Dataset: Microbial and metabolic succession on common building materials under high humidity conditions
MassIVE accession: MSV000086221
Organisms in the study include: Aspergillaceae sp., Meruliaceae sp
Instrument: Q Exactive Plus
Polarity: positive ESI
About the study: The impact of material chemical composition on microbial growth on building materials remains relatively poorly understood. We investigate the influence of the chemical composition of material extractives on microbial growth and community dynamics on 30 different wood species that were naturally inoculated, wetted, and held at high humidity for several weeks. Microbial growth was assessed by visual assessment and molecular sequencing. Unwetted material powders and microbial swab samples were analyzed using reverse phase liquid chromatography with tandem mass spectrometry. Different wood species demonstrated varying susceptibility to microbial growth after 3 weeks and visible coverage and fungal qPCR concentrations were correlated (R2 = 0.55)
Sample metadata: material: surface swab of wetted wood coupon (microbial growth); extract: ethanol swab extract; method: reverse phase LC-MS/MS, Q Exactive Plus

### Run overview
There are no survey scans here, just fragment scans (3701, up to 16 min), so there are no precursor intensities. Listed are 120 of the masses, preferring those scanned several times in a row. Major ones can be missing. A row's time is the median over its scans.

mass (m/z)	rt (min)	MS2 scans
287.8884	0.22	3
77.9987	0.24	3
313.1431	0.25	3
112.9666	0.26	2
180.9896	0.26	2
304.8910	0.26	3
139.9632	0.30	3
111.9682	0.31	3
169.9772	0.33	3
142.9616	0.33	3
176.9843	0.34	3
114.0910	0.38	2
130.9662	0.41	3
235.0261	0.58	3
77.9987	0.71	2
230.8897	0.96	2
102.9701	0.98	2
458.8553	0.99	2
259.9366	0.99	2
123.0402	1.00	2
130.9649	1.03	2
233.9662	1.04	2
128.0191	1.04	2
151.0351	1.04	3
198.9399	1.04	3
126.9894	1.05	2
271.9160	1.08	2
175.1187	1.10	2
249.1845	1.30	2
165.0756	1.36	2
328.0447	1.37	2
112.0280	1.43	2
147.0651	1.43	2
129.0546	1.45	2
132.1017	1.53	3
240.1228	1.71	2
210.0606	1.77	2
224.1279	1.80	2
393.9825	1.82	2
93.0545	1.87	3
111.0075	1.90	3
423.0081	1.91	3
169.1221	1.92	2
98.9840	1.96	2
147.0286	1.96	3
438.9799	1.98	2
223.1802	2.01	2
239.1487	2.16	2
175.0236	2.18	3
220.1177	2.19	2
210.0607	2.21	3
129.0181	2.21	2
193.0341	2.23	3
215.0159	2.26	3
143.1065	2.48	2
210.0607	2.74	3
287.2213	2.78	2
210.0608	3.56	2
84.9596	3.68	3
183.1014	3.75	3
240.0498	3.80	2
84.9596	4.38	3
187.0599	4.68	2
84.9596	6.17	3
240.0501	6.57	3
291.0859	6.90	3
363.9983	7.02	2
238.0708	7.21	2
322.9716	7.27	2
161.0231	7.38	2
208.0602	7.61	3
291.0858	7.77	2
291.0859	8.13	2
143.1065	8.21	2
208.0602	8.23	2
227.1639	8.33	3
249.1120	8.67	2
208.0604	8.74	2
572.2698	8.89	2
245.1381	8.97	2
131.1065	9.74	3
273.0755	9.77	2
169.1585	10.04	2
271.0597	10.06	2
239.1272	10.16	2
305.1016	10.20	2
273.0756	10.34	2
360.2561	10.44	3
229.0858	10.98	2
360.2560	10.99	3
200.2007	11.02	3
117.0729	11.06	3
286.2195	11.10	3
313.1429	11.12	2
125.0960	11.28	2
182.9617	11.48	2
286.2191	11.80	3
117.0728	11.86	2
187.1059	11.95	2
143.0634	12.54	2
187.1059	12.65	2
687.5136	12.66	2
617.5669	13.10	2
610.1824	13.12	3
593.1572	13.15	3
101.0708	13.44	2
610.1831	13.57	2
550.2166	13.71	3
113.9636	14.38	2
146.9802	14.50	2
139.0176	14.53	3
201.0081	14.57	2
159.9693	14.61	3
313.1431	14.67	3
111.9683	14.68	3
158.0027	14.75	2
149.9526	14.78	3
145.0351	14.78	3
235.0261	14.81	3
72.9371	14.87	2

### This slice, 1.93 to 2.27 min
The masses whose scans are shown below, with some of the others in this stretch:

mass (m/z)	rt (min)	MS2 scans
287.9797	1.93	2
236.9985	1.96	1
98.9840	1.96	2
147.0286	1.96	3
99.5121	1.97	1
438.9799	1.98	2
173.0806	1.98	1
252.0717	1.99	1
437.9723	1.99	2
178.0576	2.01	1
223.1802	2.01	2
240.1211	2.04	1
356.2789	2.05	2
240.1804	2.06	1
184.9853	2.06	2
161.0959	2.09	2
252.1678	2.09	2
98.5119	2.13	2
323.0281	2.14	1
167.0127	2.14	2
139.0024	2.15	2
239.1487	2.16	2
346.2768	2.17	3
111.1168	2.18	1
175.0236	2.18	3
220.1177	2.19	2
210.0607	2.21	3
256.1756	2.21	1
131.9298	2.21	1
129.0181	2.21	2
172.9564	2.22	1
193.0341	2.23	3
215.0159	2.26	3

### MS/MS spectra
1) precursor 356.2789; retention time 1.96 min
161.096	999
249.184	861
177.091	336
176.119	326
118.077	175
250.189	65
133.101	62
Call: [M+NH4]+ of C20H34O4; best candidate, uncertain: 1,4-bis(2-tert-butylperoxypropan-2-yl)benzene, CC(C)(C)OOC(C)(C)c1ccc(C(C)(C)OOC(C)(C)C)cc1.
Candidates for C20H34O4 [M+NH4]+, with the chance of each: 1,4-bis(2-tert-butylperoxypropan-2-yl)benzene, CC(C)(C)OOC(C)(C)c1ccc(C(C)(C)OOC(C)(C)C)cc1: 57%; none of these: 43%
Peak assignments: 118.077 C9H10+•; 133.101 C10H13+; 161.096 C11H13O+; 176.119 C12H16O+•; 177.091 C11H13O2+

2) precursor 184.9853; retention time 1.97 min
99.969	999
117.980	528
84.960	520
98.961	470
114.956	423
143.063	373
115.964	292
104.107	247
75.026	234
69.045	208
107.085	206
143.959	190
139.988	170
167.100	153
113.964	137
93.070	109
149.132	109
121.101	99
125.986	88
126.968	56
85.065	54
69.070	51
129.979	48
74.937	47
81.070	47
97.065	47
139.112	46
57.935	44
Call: Likely inorganic or metal-containing ion.

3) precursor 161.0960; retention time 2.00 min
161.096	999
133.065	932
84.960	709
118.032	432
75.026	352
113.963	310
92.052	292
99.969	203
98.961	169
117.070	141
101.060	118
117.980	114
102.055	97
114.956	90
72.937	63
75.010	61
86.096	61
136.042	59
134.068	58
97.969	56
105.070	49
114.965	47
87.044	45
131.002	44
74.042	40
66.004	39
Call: The ion is C11H13O+. This scan alone may not settle the call. Much of the strong signal is not assigned to this ion.

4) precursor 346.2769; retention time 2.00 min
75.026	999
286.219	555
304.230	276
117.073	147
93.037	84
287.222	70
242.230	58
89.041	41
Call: Mass differences fit C3H6 to 304.230. Ranked ion formulas (unconfirmed): C19H40NO2S+, score 0.24. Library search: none.

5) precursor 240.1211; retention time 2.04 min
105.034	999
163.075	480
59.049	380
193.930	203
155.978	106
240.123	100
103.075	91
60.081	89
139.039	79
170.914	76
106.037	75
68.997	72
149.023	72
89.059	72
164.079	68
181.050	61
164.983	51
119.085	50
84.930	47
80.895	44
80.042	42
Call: By mass alone: 139.039 C7H7O3+, 119.085 C9H11+, 89.059 C4H9O2+, 60.081 C3H10N+, 59.049 C3H7O+. No formula scored well. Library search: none.

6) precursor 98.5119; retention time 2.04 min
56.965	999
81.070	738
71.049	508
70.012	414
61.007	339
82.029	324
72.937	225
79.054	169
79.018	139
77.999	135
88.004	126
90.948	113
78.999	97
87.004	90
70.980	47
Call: No formula scored well. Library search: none.

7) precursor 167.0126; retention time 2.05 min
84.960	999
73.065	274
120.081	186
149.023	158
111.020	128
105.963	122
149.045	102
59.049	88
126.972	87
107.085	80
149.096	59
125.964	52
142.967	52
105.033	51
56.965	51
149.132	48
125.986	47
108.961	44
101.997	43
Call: By mass alone: 59.049 C3H7O+. No formula scored well. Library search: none.

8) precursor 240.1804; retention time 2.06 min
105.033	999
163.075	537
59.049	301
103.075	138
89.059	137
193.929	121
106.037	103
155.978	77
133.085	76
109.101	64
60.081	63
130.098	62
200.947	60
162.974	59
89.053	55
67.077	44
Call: The ion is C10H26NO5+.

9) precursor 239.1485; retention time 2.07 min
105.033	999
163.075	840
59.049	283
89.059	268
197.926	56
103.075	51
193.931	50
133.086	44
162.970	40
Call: [M+H]+ of C10H22O6; best candidate, uncertain: pentaethylene glycol, OCCOCCOCCOCCOCCO.
Candidates for C10H22O6 [M+H]+, with the chance of each: pentaethylene glycol, OCCOCCOCCOCCOCCO: 52%; none of these: 48%
Peak assignments: 59.049 C3H7O+; 89.059 C4H9O2+; 103.075 C5H11O2+; 105.033 C7H5O+; 133.086 C6H13O3+

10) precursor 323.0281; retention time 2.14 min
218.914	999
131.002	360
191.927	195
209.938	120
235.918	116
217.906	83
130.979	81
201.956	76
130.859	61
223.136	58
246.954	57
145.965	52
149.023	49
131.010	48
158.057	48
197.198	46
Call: Likely inorganic or metal-containing ion.

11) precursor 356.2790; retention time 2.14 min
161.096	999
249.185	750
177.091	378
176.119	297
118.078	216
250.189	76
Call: [M+NH4]+ of C20H34O4; best candidate, uncertain: 1,4-bis(2-tert-butylperoxypropan-2-yl)benzene, CC(C)(C)OOC(C)(C)c1ccc(C(C)(C)OOC(C)(C)C)cc1.
Candidates for C20H34O4 [M+NH4]+, with the chance of each: 1,4-bis(2-tert-butylperoxypropan-2-yl)benzene, CC(C)(C)OOC(C)(C)c1ccc(C(C)(C)OOC(C)(C)C)cc1: 57%; none of these: 43%
Peak assignments: 118.078 C9H10+•; 161.096 C11H13O+; 176.119 C12H16O+•; 177.091 C11H13O2+

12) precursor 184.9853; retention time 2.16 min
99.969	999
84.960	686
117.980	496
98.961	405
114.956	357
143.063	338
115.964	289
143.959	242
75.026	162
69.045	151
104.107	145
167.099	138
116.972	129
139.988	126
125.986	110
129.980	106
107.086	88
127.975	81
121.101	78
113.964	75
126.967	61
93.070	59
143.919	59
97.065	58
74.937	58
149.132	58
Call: Likely inorganic or metal-containing ion.

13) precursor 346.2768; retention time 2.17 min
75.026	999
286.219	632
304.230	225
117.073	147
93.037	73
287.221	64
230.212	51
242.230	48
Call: Mass differences fit C3H6 to 304.230. Ranked ion formulas (unconfirmed): C19H40NO2S+, score 0.80. The first would be C19H39NO2S as [M+H]+. Assuming C19H40NO2S+: assigned product ions: 304.230 C16H34NO2S+, 286.219 C16H32NOS+, 230.212 C13H28NO2+, 117.073 C6H13S+, 93.037 C3H9OS+, 75.026 C3H7S+. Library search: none.

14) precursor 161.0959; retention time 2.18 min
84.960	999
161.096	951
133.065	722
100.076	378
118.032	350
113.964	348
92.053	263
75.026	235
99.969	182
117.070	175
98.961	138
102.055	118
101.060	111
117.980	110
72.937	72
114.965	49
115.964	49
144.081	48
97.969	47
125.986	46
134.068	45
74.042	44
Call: The ion is C11H13O+. This scan alone may not settle the call. Much of the strong signal is not assigned to this ion.

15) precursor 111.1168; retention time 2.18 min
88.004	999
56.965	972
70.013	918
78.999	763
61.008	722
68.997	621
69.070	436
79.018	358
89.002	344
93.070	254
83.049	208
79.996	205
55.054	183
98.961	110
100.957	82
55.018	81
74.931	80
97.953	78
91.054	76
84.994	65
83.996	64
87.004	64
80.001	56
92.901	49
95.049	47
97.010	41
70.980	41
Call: Tentative composition C8H15+. This scan alone may not settle the call. Much of the strong signal is not assigned to this ion.

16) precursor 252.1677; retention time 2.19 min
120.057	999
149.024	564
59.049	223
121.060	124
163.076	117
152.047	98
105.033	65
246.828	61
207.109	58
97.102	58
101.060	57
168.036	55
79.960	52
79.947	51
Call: By mass alone: 101.060 C5H9O2+, 59.049 C3H7O+. No formula scored well. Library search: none.

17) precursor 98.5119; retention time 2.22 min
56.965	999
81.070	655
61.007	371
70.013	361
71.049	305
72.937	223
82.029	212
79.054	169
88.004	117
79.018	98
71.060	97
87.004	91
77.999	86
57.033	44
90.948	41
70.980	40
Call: No formula scored well. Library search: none.

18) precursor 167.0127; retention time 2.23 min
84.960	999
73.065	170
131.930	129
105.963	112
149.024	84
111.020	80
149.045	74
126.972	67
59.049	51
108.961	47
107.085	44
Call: By mass alone: 59.049 C3H7O+. No formula scored well. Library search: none.

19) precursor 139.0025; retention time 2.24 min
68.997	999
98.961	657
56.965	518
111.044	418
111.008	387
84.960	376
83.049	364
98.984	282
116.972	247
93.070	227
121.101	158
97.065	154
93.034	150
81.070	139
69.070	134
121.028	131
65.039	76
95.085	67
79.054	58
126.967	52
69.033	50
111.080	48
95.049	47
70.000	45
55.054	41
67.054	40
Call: Tentative composition C6H3O4+. Much of the strong signal is not assigned to this ion.

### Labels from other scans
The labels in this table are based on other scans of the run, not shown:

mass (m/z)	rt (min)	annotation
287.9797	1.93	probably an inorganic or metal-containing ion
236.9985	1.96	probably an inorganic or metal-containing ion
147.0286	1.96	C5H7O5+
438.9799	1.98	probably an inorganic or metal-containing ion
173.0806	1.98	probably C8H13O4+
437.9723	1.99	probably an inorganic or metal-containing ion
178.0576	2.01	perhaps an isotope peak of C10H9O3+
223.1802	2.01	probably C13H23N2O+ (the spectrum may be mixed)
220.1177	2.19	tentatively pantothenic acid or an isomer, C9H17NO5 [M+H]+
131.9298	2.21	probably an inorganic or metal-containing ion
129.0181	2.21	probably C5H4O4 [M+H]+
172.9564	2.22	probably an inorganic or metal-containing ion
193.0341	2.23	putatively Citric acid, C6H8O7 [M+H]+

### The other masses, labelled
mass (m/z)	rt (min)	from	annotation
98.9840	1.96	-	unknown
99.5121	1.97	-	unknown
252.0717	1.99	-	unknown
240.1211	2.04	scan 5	unknown
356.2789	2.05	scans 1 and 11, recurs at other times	tentatively 1,4-bis(2-tert-butylperoxypropan-2-yl)benzene, C20H34O4 [M+NH4]+, usually a lab contaminant (perhaps background, or a peak's tail)
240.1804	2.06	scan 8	probably C10H26NO5+
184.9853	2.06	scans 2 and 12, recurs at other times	probably an inorganic or metal-containing ion (perhaps background, or a peak's tail)
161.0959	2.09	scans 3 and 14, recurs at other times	probably C11H13O+ (the spectrum may be mixed) (perhaps background, or a peak's tail)
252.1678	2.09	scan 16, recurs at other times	unknown (perhaps background, or a peak's tail)
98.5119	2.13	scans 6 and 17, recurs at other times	unknown (perhaps background, or a peak's tail)
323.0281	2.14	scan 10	probably an inorganic or metal-containing ion
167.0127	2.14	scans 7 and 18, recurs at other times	unknown (perhaps background, or a peak's tail)
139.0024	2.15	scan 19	tentatively C6H3O4+ (the spectrum may be mixed)
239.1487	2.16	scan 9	tentatively pentaethylene glycol, C10H22O6 [M+H]+, usually a lab contaminant
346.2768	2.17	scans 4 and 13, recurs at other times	unknown (perhaps background, or a peak's tail)
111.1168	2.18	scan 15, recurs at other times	tentatively C8H15+ (the spectrum may be mixed) (perhaps background, or a peak's tail)
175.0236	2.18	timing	probably [M+H-H2O]+ of the molecule that gives 193.0341 (putatively Citric acid)
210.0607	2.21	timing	probably [M+NH4]+ of the molecule that gives 193.0341 (putatively Citric acid)
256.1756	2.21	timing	probably [M+NH4]+ of the molecule that gives 239.1487 (tentatively pentaethylene glycol), usually a lab contaminant
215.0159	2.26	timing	probably [M+Na]+ of the molecule that gives 193.0341 (putatively Citric acid)

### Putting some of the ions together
- At 2.16 min, 2 masses probably come from one molecule, tentatively pentaethylene glycol (C10H22O6), usually a lab contaminant: 239.1487 [M+H]+ and 256.1756 [M+NH4]+.
- At 2.23 min, 4 masses probably come from one molecule, putatively Citric acid (C6H8O7): 193.0341 [M+H]+, 215.0159 [M+Na]+, 210.0607 [M+NH4]+ and 175.0236 [M+H-H2O]+.